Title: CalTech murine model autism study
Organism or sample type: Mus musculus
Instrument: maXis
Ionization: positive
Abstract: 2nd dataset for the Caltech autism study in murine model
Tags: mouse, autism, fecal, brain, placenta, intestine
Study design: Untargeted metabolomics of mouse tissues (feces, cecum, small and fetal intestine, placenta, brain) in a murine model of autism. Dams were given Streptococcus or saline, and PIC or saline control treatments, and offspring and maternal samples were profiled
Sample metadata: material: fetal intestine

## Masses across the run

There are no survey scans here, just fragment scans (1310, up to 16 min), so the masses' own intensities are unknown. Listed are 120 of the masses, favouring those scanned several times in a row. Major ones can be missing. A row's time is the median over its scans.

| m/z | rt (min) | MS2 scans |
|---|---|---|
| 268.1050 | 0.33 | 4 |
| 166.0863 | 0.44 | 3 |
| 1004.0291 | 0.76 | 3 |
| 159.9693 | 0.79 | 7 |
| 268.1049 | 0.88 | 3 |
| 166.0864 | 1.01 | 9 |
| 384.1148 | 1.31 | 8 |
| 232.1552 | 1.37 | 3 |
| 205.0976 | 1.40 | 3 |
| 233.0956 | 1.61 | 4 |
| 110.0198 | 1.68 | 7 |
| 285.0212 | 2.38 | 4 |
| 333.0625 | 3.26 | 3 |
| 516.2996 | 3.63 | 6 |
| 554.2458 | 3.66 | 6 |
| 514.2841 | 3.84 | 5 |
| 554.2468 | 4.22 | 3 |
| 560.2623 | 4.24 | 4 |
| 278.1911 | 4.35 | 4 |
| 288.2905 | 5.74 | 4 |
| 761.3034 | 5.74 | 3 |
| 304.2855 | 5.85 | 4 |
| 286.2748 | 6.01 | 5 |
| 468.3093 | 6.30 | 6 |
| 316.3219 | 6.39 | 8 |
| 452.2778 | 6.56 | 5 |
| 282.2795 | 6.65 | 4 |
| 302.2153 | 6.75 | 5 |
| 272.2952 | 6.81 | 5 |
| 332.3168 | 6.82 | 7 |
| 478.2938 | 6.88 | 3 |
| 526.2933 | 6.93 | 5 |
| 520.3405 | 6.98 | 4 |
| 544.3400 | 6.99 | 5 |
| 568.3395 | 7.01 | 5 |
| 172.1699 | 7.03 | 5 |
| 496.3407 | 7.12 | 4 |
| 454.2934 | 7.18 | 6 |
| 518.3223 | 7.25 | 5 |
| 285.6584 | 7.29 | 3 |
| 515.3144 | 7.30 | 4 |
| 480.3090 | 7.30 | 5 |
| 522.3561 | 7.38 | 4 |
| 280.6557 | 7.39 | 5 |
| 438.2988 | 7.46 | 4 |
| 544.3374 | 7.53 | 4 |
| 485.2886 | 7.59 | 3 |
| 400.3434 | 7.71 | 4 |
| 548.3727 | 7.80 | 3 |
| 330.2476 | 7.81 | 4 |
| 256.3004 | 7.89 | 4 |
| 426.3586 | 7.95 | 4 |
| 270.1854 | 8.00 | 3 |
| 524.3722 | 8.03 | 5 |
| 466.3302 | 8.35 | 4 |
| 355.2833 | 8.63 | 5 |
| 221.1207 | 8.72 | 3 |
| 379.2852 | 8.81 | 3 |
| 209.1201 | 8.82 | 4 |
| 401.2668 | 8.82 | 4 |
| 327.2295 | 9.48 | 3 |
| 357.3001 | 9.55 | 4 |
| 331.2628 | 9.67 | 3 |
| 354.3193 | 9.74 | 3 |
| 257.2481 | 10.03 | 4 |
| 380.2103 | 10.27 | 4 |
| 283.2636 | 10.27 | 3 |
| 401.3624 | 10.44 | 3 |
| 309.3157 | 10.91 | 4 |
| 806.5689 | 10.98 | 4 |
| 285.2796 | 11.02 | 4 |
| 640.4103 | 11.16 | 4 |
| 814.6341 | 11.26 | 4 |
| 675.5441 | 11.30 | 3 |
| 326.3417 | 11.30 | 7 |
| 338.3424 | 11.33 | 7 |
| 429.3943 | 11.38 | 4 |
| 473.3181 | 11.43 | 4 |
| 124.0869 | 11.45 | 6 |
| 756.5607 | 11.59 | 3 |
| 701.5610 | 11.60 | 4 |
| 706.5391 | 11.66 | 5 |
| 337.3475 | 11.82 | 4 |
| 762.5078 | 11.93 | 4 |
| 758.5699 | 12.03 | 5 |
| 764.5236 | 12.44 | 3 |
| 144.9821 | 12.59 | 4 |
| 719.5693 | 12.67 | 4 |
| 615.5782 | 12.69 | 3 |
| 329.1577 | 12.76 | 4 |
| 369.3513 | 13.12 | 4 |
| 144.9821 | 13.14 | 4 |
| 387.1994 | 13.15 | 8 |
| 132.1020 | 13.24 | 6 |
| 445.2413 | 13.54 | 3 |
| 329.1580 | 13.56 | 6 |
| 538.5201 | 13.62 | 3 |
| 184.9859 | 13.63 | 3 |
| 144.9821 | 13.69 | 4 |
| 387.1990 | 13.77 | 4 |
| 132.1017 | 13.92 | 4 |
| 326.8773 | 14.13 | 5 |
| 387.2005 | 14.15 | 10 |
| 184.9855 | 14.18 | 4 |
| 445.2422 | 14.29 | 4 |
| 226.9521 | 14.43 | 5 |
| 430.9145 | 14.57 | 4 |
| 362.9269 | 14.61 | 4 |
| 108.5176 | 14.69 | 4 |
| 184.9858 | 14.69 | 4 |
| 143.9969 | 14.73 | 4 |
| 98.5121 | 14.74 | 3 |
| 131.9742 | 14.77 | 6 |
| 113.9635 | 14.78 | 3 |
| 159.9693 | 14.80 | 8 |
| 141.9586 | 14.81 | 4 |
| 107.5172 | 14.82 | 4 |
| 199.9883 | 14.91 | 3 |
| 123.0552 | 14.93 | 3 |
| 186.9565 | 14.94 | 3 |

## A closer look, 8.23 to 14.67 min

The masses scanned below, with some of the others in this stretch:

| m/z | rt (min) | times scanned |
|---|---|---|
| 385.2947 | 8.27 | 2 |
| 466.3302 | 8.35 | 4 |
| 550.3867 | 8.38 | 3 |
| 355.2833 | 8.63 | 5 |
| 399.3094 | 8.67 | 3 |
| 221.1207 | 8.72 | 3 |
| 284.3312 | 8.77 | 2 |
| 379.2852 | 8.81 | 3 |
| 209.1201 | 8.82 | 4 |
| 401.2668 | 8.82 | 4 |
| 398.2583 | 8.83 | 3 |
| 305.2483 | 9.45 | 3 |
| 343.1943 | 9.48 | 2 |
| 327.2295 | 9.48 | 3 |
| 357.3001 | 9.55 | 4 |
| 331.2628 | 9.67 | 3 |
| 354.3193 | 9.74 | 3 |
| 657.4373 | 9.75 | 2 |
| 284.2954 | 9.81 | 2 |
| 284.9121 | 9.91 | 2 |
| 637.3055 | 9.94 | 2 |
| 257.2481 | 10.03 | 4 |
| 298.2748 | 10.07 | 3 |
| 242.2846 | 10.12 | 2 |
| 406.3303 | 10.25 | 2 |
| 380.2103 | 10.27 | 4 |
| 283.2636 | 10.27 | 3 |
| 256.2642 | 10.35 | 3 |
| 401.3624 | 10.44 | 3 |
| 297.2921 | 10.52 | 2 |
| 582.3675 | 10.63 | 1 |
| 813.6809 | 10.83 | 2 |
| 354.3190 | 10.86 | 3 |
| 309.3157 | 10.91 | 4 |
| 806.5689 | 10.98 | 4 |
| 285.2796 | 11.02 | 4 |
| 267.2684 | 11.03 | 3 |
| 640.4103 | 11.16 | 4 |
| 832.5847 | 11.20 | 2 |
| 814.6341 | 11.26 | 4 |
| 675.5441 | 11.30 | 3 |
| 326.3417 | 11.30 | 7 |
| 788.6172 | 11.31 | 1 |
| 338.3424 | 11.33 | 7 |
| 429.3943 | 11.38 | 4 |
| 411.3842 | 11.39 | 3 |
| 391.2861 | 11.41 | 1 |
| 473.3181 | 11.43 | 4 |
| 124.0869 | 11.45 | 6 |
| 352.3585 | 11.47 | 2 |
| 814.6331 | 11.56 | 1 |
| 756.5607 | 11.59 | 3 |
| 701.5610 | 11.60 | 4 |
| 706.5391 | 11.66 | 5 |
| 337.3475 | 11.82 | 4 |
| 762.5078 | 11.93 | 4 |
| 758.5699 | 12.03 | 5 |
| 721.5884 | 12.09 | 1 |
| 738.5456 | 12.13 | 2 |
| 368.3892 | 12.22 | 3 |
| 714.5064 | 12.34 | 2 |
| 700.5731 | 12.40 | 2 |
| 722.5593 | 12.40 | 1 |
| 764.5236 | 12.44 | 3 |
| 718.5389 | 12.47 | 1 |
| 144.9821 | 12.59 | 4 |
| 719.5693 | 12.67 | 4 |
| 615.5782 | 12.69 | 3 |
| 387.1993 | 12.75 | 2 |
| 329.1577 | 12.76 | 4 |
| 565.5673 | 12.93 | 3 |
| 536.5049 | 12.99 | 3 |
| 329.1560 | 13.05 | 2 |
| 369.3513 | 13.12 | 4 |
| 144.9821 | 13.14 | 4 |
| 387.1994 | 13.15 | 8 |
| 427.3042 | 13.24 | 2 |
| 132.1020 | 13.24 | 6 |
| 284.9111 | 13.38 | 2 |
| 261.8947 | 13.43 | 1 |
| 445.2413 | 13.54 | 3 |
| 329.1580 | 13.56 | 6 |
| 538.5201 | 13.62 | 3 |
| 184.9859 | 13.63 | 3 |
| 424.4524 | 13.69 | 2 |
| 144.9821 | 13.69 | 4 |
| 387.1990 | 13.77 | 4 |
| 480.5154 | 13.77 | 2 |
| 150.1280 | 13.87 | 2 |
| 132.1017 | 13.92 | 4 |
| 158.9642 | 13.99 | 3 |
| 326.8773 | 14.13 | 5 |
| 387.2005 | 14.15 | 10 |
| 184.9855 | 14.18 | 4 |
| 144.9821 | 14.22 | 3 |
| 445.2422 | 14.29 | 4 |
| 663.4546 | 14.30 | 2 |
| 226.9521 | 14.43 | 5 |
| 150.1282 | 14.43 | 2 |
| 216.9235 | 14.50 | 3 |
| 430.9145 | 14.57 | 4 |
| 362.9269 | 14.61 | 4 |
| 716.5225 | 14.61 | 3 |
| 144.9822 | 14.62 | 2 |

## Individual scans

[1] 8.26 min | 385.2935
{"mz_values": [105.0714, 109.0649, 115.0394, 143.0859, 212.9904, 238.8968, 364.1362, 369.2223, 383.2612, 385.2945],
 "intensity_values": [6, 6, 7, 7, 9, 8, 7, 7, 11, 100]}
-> No annotation.

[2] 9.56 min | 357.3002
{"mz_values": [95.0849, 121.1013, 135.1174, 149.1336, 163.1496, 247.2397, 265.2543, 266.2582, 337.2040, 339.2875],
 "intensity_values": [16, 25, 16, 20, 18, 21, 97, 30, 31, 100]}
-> The ion is C21H41O4+.

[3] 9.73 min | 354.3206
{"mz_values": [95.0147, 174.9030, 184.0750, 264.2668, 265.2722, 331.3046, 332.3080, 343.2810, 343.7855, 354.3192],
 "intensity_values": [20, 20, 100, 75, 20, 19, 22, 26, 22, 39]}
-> Unknown.

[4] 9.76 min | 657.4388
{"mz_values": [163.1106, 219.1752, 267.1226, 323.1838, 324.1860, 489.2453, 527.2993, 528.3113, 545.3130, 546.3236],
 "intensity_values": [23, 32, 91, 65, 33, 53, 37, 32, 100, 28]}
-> Tentatively CC(C)(C)c1cc(CCC(=O)OCC(CO)(CO)COC(=O)CCc2cc(C(C)(C)C)c(O)c(C(C)(C)C)c2)cc(C(C)(C)C)c1O (C39H60O8, [M+H]+). (p = 0.54). Class: Benzene and substituted derivatives. A better scan would help confirm this.
Candidates for C39H60O8 [M+H]+, with the chance of each: CC(C)(C)c1cc(CCC(=O)OCC(CO)(CO)COC(=O)CCc2cc(C(C)(C)C)c(O)c(C(C)(C)C)c2)cc(C(C)(C)C)c1O, p=0.54 | CC(C)(C)c1cc(CCC(=O)OCC(C)(COC(=O)CCc2cc(C(C)(C)C)c(O)c(C(C)(C)C)c2)C(O)O)cc(C(C)(C)C)c1O, p=0.05 | none of these, p=0.41
Peak formulas, by exact mass: 545.3130 C31H45O8+ | 527.2993 C31H43O7+ | 324.1860 C25H24+• | 323.1838 C18H27O5+ | 267.1226 C14H19O5+ | 219.1752 C15H23O+

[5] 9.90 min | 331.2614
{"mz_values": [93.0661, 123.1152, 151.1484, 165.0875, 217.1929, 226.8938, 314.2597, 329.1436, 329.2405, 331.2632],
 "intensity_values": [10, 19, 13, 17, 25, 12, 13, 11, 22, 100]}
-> The ion is C22H35O2+. A better scan would help confirm this.

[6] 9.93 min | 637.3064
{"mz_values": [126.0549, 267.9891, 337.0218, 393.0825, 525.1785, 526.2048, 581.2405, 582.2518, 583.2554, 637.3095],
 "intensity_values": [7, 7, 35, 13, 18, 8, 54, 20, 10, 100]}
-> No annotation.

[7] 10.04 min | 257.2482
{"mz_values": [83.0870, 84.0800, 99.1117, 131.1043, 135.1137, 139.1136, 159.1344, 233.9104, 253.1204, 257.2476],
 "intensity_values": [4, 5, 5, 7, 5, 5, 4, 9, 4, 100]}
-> No confident match or formula.

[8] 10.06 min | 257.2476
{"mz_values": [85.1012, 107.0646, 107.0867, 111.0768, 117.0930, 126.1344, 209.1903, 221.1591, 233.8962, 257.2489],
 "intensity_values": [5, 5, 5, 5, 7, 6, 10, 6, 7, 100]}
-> Ion C16H33O2+, likely [M+H]+ of C16H32O2; structure open.

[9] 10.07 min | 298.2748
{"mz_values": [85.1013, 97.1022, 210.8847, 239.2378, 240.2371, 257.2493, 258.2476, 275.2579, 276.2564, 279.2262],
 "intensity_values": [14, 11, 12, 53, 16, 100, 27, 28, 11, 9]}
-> The ion is C18H36NO2+. A better scan would help confirm this.

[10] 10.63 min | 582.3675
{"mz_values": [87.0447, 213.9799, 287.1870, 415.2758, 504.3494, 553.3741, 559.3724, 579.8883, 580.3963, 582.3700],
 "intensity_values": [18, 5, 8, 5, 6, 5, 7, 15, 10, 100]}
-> Unassigned.

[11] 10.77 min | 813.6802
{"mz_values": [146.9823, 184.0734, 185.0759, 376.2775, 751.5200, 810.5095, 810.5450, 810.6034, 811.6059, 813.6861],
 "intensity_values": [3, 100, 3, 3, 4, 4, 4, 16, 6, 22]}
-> Ion C47H94N2O6P+, likely [M+H]+ of C47H93N2O6P; structure open. (p = 0.90). Class: Sphingolipids.
Peak formulas, by exact mass: 813.6861 precursor | 184.0734 C5H15NO4P+

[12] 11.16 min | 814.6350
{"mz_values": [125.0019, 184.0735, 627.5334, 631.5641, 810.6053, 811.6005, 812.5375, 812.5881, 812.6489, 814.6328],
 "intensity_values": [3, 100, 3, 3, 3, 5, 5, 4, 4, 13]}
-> Lipid: PC 38:2 (C46H88NO8P, [M+H]+).
Peak formulas, by exact mass: 814.6328 precursor | 184.0735 C5H15NO4P+

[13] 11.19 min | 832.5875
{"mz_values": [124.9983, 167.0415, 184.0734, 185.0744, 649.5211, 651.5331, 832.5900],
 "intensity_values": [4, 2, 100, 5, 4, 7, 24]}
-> [M+H]+ of PC 40:7, C48H82NO8P (rule-based lipid annotation).
Peak formulas, by exact mass: 832.5900 precursor | 184.0734 C5H15NO4P+

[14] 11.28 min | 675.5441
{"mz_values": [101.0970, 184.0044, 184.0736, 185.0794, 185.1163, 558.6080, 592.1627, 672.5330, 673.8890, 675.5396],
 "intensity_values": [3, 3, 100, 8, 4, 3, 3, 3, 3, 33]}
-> Level 3: SM 32:1;O2 | C37H75N2O6P | [M+H]+. Sum composition; the individual chains are not resolved.
Peak formulas, by exact mass: 675.5396 precursor | 184.0736 C5H15NO4P+

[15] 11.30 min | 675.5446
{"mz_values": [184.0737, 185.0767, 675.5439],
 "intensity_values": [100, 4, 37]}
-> Lipid: SM 32:1;O2 (C37H75N2O6P, [M+H]+).
Peak formulas, by exact mass: 675.5439 precursor | 184.0737 C5H15NO4P+

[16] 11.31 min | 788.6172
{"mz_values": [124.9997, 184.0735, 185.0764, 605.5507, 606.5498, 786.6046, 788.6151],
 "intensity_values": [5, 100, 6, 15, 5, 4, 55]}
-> Level 3: PC 36:1 | C44H86NO8P | [M+H]+.
Peak formulas, by exact mass: 788.6151 precursor | 605.5507 C39H73O4+ | 184.0735 C5H15NO4P+ | 124.9997 C2H6O4P+

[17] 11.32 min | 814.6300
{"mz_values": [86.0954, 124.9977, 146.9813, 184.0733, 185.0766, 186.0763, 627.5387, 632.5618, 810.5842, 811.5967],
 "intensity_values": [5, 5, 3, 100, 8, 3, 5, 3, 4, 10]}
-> Ion C46H89NO8P+, likely [M+H]+ of C46H88NO8P; structure open. (p = 0.88). Class: Glycerophospholipids.
Peak formulas, by exact mass: 184.0733 C5H15NO4P+ | 86.0954 C5H12N+

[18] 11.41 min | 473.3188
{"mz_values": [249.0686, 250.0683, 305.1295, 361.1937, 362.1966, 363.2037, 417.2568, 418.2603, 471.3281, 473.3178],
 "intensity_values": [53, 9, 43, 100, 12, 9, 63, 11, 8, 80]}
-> Ion C29H46O3P+, likely [M+H]+ of C29H45O3P; structure open. (p = 0.91). Class: Benzene and substituted derivatives.
Candidates for C29H45O3P [M+H]+, with the chance of each: CC(C)(C)c1ccc(OP(C)(=O)Oc2ccc(C(C)(C)C)cc2C(C)(C)C)c(C(C)(C)C)c1, p=0.25 | bis(2,4-ditert-butylphenyl) methyl phosphite, COP(Oc1ccc(C(C)(C)C)cc1C(C)(C)C)Oc1ccc(C(C)(C)C)cc1C(C)(C)C, p=0.14 | Cc1cc(C(C)(C)C)c(OP(O)Oc2ccc(C(C)(C)C)cc2C(C)(C)C)c(C(C)(C)C)c1, p=0.11 | none of these, p=0.50
Peak formulas, by exact mass: 473.3178 precursor | 417.2568 C25H38O3P+ loss of C4H8 | 361.1937 C21H30O3P+ | 305.1295 C17H22O3P+

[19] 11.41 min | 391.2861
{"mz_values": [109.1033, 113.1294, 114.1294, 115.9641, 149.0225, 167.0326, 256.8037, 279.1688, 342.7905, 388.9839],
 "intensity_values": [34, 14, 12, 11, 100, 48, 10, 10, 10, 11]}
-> Best ion formula, uncertain: C24H39O4+.

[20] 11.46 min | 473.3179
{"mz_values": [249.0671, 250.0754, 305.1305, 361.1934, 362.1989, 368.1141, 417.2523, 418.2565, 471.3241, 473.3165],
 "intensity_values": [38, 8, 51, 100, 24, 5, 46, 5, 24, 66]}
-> Ion C29H46O3P+, likely [M+H]+ of C29H45O3P; structure open. (p = 0.91). Class: Benzene and substituted derivatives.
Candidates for C29H45O3P [M+H]+, with the chance of each: CC(C)(C)c1ccc(OP(C)(=O)Oc2ccc(C(C)(C)C)cc2C(C)(C)C)c(C(C)(C)C)c1, p=0.25 | bis(2,4-ditert-butylphenyl) methyl phosphite, COP(Oc1ccc(C(C)(C)C)cc1C(C)(C)C)Oc1ccc(C(C)(C)C)cc1C(C)(C)C, p=0.14 | Cc1cc(C(C)(C)C)c(OP(O)Oc2ccc(C(C)(C)C)cc2C(C)(C)C)c(C(C)(C)C)c1, p=0.11 | none of these, p=0.50
Peak formulas, by exact mass: 473.3165 precursor | 361.1934 C21H30O3P+ | 305.1305 C17H22O3P+ | 249.0671 C13H14O3P+

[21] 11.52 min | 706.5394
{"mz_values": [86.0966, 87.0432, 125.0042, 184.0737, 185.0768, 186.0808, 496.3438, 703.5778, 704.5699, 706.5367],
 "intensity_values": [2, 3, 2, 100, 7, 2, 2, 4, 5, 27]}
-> PC 30:0, C38H76NO8P, [M+H]+; phosphatidylcholine by its class-specific fragments.
Peak formulas, by exact mass: 706.5367 precursor | 184.0737 C5H15NO4P+

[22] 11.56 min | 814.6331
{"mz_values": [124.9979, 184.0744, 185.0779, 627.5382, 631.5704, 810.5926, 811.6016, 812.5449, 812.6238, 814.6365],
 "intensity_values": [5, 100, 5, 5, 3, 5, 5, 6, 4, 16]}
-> phosphatidylcholine; PC 38:2; C46H88NO8P; [M+H]+. Sum composition; the individual chains are not resolved.

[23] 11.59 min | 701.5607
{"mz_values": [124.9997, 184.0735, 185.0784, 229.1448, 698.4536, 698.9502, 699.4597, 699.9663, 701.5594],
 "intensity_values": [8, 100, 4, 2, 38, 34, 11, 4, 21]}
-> sphingomyelin; SM 34:2;O2; C39H77N2O6P; [M+H]+.
Peak formulas, by exact mass: 701.5594 precursor | 184.0735 C5H15NO4P+ | 124.9997 C2H6O4P+

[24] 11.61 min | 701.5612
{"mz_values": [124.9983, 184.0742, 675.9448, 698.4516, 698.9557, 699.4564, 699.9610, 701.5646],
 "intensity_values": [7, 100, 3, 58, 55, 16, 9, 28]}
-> Level 3: SM 34:2;O2 | C39H77N2O6P | [M+H]+. Only the total of carbons and double bonds is known.
Peak formulas, by exact mass: 701.5646 precursor | 124.9983 C4HN2O3+

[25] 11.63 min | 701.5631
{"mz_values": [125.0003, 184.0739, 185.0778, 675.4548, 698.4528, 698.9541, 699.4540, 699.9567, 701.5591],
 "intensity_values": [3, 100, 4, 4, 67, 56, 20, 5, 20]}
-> SM 34:2;O2, C39H77N2O6P, [M+H]+; sphingomyelin by its class-specific fragments.
Peak formulas, by exact mass: 701.5591 precursor | 184.0739 C5H15NO4P+

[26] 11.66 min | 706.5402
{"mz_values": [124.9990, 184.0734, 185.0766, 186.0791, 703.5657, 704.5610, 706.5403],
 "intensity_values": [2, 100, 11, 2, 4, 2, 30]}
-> PC 30:0, C38H76NO8P, [M+H]+; phosphatidylcholine by its class-specific fragments.
Peak formulas, by exact mass: 706.5403 precursor | 184.0734 C5H15NO4P+

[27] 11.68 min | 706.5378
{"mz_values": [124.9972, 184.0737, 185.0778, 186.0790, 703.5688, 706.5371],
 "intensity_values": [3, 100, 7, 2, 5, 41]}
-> Fragments are those of a phosphatidylcholine. Mass fits PC 30:0, C38H76NO8P, as [M+H]+. Sum composition; the individual chains are not resolved.
Peak formulas, by exact mass: 706.5371 precursor | 184.0737 C5H15NO4P+

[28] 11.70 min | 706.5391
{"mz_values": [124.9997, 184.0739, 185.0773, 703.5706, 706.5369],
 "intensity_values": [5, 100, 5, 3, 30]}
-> Level 3: PC 30:0 | C38H76NO8P | [M+H]+.
Peak formulas, by exact mass: 706.5369 precursor | 184.0739 C5H15NO4P+ | 124.9997 C2H6O4P+

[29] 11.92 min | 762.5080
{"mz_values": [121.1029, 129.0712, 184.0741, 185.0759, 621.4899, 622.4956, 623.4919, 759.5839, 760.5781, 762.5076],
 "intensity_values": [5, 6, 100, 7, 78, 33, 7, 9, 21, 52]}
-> The ion is C43H73NO8P+. (p = 0.98). Class: Glycerophospholipids.
Peak formulas, by exact mass: 762.5076 precursor | 621.4899 C41H65O4+ | 184.0741 C5H15NO4P+

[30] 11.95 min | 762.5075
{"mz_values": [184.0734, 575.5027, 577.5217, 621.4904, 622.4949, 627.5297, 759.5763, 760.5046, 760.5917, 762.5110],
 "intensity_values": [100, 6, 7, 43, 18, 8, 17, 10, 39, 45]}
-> The ion is C43H73NO8P+. (p = 0.98). Class: Glycerophospholipids.
Peak formulas, by exact mass: 762.5110 precursor | 621.4904 C41H65O4+ | 575.5027 C37H67O4+ | 184.0734 C5H15NO4P+

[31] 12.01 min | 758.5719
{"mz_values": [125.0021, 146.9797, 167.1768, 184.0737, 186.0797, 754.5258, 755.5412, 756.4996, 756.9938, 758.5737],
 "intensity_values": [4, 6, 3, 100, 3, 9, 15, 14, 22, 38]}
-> Lipid PC 34:2 (C42H80NO8P, [M+H]+); chains and positions are not fixed. (p = 0.92).
Peak formulas, by exact mass: 758.5737 precursor | 184.0737 C5H15NO4P+

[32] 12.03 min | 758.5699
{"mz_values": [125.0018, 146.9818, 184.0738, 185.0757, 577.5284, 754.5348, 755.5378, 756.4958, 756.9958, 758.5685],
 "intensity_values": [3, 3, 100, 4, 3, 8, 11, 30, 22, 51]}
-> Lipid PC 34:2 (C42H80NO8P, [M+H]+); chains and positions are not fixed. (p = 0.93).
Peak formulas, by exact mass: 758.5685 precursor | 184.0738 C5H15NO4P+

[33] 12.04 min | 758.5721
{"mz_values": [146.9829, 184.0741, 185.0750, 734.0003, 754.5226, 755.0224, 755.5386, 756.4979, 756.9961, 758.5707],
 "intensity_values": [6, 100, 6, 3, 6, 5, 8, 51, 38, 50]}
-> Lipid PC 34:2 (C42H80NO8P, [M+H]+); chains and positions are not fixed. (p = 0.93).
Peak formulas, by exact mass: 758.5707 precursor | 184.0741 C5H15NO4P+

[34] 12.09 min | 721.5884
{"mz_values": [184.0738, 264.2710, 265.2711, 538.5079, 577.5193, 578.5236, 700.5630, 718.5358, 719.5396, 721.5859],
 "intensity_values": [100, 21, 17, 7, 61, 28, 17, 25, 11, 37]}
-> Ion C39H82N2O7P+, likely [M+H]+ of C39H81N2O7P; structure open. A better scan would help confirm this. (p = 0.78).
Peak formulas, by exact mass: 721.5859 precursor | 184.0738 C5H15NO4P+

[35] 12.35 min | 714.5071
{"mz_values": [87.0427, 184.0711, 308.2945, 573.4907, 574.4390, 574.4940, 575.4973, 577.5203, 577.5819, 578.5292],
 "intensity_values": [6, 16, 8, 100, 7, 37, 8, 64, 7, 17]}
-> The ion is C39H73NO8P+. (p = 1.00). Class: Glycerophospholipids.
Peak formulas, by exact mass: 577.5203 C37H69O4+ | 308.2945 C20H38NO+

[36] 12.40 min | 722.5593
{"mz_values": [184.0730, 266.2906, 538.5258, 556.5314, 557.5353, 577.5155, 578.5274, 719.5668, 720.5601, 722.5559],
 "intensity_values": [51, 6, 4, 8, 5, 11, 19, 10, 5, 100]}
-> A weak lead: PC 31:0, C39H78NO8P, [M+H]+. The selected precursor is its M+2 isotope peak. (p = 0.56)

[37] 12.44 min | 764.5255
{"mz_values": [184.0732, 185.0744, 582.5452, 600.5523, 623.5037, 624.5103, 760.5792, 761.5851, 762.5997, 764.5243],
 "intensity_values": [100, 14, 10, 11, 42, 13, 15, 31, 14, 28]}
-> The ion is C43H75NO8P+. (p = 0.99). Class: Glycerophospholipids.
Peak formulas, by exact mass: 764.5243 precursor | 624.5103 C37H71NO4P+ | 623.5037 C41H67O4+ | 184.0732 C5H15NO4P+

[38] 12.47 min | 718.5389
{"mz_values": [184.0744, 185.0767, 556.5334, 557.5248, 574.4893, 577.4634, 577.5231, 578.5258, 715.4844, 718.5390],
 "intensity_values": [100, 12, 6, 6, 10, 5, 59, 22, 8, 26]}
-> The ion is C39H77NO8P+.

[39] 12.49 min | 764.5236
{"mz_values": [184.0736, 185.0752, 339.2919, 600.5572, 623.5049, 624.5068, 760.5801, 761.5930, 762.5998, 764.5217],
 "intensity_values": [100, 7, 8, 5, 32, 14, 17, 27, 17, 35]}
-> The ion is C43H75NO8P+. (p = 0.99).
Peak formulas, by exact mass: 764.5217 precursor | 623.5049 C41H67O4+ | 184.0736 C5H15NO4P+

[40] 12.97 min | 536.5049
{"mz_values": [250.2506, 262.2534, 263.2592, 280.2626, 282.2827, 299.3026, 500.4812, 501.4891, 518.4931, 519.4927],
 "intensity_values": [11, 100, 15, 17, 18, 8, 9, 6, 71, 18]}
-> Ion C34H66NO3+, likely [M+H]+ of C34H65NO3; structure open. (p = 0.96). Class: Sphingolipids.
Peak formulas, by exact mass: 518.4931 C34H64NO2+ loss of H2O | 500.4812 C34H62NO+ loss of 2 H2O | 280.2626 C18H34NO+ | 262.2534 C18H32N+

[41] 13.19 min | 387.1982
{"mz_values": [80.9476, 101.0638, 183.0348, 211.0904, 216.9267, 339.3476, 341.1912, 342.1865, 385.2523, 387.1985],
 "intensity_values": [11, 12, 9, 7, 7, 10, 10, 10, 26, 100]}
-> Losses from the precursor: CH2O2 to 341.1912.

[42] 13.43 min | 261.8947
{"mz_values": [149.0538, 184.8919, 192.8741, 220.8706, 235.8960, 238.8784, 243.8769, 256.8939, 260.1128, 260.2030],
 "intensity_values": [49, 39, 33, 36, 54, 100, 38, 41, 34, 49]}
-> Likely inorganic or metal-containing ion. (p = 0.65)

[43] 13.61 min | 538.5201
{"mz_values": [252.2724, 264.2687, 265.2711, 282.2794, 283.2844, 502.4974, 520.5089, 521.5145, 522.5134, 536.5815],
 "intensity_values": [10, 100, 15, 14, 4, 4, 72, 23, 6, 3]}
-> The fragments point to ceramide: Cer 18:1;O2/16:0, C34H67NO3, [M+H]+.
Peak formulas, by exact mass: 520.5089 C34H66NO2+ loss of H2O | 502.4974 C34H64NO+ loss of 2 H2O | 282.2794 C18H36NO+ | 264.2687 C18H34N+

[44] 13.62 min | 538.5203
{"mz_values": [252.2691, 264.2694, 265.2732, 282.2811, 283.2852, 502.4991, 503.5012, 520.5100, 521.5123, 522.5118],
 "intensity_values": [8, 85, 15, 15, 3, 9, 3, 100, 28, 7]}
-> ceramide; Cer 18:1;O2/16:0; C34H67NO3; [M+H]+.
Peak formulas, by exact mass: 520.5100 C34H66NO2+ loss of H2O | 502.4991 C34H64NO+ loss of 2 H2O | 264.2694 C18H34N+ | 252.2691 C17H34N+

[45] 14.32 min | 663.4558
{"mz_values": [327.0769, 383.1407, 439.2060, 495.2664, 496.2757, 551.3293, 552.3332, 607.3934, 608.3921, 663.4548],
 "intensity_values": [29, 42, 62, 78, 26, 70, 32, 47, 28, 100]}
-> Level 2: Tris(2,4-di-tert-butylphenyl)phosphate | C42H63O4P | [M+H]+ | CC(C)(C)c1ccc(OP(=O)(Oc2ccc(C(C)(C)C)cc2C(C)(C)C)Oc2ccc(C(C)(C)C)cc2C(C)(C)C)c(C(C)(C)C)c1. Belongs to Organic acids and derivatives / Organic phosphoric acids and derivatives.
Peak formulas, by exact mass: 663.4548 precursor | 607.3934 C38H56O4P+ loss of C4H8 | 551.3293 C34H48O4P+ | 496.2757 C30H41O4P+• | 495.2664 C30H40O4P+ | 383.1407 C22H24O4P+ | 327.0769 C18H16O4P+

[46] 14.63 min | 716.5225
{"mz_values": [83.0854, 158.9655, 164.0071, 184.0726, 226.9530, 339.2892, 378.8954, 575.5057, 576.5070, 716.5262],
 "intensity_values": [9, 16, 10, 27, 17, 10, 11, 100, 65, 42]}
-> The ion is C39H75NO8P+. (p = 1.00). Class: Glycerophospholipids.
Peak formulas, by exact mass: 716.5262 precursor | 575.5057 C37H67O4+ | 339.2892 C21H39O3+ | 184.0726 C5H15NO4P+ | 83.0854 C6H11+

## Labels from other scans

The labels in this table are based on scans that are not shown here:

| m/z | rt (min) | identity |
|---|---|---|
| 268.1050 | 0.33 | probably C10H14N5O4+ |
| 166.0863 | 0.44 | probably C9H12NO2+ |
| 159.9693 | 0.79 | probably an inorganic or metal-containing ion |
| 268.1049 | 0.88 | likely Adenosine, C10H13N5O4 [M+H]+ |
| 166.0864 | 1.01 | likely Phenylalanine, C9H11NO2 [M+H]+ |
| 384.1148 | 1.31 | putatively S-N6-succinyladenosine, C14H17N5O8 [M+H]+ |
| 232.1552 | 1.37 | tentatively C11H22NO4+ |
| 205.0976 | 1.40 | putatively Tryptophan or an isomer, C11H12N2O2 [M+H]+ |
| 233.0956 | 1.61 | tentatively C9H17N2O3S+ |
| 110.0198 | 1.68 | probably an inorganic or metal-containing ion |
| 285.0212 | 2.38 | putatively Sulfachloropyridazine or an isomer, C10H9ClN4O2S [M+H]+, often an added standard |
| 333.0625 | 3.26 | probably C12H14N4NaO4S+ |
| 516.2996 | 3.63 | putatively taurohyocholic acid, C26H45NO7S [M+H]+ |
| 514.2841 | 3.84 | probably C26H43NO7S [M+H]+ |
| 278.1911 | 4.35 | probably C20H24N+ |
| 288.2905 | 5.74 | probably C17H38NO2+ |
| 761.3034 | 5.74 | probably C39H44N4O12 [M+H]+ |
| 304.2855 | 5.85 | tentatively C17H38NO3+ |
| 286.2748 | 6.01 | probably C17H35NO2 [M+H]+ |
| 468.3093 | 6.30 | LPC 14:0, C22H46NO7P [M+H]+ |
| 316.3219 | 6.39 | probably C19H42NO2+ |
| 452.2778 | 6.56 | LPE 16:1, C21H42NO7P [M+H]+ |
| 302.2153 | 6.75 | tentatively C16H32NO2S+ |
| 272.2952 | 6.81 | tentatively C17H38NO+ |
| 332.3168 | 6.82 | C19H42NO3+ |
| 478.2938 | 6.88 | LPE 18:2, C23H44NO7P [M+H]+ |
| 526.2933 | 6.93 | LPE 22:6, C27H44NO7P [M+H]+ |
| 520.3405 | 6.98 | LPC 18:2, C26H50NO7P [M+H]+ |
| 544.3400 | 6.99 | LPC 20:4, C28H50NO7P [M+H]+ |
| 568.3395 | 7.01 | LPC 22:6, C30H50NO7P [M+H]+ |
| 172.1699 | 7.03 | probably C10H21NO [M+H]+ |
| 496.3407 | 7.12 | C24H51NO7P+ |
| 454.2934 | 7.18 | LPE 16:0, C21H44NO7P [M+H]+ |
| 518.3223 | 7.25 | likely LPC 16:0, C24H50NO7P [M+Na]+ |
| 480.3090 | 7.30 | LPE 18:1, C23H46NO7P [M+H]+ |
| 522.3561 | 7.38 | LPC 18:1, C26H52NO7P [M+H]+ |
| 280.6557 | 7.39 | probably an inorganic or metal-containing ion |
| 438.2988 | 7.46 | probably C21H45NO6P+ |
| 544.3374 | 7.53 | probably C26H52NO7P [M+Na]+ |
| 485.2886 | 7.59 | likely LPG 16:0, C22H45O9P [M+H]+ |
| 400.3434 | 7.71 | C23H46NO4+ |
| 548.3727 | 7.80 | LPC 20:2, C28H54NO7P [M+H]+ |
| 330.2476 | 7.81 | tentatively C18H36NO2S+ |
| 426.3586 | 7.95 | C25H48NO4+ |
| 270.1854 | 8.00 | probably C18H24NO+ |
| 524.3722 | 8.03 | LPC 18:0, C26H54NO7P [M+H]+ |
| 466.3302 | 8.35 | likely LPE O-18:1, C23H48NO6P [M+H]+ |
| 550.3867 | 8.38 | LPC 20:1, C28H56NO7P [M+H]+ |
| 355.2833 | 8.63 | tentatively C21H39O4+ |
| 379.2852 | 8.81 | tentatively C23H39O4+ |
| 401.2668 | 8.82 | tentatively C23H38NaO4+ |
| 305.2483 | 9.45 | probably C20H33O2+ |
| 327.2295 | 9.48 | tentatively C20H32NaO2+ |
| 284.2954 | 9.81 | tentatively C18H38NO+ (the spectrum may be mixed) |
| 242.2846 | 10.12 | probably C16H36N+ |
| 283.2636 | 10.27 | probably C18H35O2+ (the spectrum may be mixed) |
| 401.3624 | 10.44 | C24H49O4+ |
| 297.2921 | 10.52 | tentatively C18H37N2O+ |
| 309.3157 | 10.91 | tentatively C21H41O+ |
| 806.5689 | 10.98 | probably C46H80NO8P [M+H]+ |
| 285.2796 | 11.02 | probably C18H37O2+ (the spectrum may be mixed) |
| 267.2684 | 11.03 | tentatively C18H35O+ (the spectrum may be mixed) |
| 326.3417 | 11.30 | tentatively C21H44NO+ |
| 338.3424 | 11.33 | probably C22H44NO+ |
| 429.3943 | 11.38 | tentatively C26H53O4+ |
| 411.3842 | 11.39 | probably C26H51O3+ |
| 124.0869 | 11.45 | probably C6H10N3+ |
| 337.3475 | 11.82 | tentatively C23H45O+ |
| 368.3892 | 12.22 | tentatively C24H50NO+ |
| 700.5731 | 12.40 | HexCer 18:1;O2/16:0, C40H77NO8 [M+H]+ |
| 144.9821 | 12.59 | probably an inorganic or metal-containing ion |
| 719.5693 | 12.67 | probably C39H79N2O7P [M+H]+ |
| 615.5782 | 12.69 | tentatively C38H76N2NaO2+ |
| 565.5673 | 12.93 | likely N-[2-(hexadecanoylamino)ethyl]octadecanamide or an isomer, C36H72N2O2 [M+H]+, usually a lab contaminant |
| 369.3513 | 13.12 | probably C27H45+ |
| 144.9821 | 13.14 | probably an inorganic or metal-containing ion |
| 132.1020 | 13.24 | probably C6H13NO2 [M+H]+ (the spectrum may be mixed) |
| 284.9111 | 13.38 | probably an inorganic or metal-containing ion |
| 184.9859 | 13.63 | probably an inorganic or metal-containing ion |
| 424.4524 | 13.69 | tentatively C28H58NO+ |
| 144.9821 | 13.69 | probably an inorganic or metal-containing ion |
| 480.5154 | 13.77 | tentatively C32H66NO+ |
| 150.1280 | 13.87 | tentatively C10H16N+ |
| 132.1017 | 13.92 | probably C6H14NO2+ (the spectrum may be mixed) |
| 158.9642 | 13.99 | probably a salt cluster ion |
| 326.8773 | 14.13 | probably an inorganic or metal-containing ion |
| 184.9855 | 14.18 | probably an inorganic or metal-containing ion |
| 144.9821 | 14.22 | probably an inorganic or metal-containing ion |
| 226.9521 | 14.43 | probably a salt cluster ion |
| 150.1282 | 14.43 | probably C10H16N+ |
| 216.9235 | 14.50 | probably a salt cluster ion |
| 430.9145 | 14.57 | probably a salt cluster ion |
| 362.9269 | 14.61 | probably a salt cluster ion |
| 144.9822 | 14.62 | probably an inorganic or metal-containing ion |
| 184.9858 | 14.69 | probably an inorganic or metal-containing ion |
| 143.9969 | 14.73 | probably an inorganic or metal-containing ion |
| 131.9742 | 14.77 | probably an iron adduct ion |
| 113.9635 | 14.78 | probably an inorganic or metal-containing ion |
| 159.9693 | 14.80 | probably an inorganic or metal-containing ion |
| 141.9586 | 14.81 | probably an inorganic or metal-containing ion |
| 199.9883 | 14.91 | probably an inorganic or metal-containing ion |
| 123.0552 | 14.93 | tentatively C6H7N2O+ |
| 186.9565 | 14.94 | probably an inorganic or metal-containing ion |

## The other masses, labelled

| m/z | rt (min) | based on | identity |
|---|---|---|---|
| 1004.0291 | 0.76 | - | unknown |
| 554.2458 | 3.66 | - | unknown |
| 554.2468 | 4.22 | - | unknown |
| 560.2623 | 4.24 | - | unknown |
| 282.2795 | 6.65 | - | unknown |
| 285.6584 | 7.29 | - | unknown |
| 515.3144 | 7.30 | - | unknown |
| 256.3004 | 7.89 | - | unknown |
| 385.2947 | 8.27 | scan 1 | unknown |
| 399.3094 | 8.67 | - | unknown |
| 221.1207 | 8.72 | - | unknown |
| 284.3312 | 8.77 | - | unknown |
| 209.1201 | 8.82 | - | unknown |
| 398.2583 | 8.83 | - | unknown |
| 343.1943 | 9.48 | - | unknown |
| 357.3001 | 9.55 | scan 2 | probably C21H41O4+ |
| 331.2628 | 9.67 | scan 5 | probably C22H35O2+ |
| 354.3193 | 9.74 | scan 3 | unknown |
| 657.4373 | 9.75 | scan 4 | tentatively CC(C)(C)c1cc(CCC(=O)OCC(CO)(CO)COC(=O)CCc2cc(C(C)(C)C)c(O)c(C(C)(C)C)c2)cc(C(C)(C)C)c1O, C39H60O8 [M+H]+, usually a lab contaminant |
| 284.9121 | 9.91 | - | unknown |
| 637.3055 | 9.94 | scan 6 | unknown |
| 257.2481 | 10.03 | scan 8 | probably C16H32O2 [M+H]+ |
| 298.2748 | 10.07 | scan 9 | probably C18H36NO2+ |
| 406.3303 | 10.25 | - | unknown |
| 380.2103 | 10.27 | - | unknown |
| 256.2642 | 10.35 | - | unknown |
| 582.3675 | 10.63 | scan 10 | unknown |
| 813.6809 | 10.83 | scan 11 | probably C47H93N2O6P [M+H]+ |
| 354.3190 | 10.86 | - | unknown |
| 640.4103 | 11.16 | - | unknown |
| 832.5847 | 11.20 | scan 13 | PC 40:7, C48H82NO8P [M+H]+ |
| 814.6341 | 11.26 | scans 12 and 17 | PC 38:2, C46H88NO8P [M+H]+ |
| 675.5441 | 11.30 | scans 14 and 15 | SM 32:1;O2, C37H75N2O6P [M+H]+ |
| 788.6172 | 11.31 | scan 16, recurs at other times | PC 36:1, C44H86NO8P [M+H]+ (perhaps background, or a peak's tail) |
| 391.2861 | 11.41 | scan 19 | tentatively C24H39O4+ |
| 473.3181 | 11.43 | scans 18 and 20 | probably C29H45O3P [M+H]+ |
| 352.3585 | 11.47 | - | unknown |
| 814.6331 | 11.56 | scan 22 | PC 38:2, C46H88NO8P [M+H]+ |
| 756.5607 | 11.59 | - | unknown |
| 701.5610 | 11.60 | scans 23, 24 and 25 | SM 34:2;O2, C39H77N2O6P [M+H]+ |
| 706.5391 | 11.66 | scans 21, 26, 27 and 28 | PC 30:0, C38H76NO8P [M+H]+ |
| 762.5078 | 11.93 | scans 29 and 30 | C43H73NO8P+ |
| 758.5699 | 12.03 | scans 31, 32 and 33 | PC 34:2, C42H80NO8P [M+H]+ |
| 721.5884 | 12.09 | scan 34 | probably C39H81N2O7P [M+H]+ |
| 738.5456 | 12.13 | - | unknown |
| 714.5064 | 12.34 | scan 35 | C39H73NO8P+ |
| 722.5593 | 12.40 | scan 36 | perhaps an isotope peak of C39H79NO8P+ |
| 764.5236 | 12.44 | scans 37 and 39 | C43H75NO8P+ |
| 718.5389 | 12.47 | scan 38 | probably C39H77NO8P+ |
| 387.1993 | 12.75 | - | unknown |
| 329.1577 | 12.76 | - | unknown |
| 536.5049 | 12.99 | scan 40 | probably C34H65NO3 [M+H]+ |
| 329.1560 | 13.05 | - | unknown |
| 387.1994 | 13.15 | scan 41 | unknown |
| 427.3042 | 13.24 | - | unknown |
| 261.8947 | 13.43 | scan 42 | probably an inorganic or metal-containing ion |
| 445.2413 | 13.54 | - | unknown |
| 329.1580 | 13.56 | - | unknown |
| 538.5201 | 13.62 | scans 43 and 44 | Cer 18:1;O2/16:0, C34H67NO3 [M+H]+ |
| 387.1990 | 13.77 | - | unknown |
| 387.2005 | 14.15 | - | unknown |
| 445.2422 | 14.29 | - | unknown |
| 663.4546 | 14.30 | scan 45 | putatively Tris(2,4-di-tert-butylphenyl)phosphate, C42H63O4P [M+H]+, usually a lab contaminant |
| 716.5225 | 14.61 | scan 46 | C39H75NO8P+ |
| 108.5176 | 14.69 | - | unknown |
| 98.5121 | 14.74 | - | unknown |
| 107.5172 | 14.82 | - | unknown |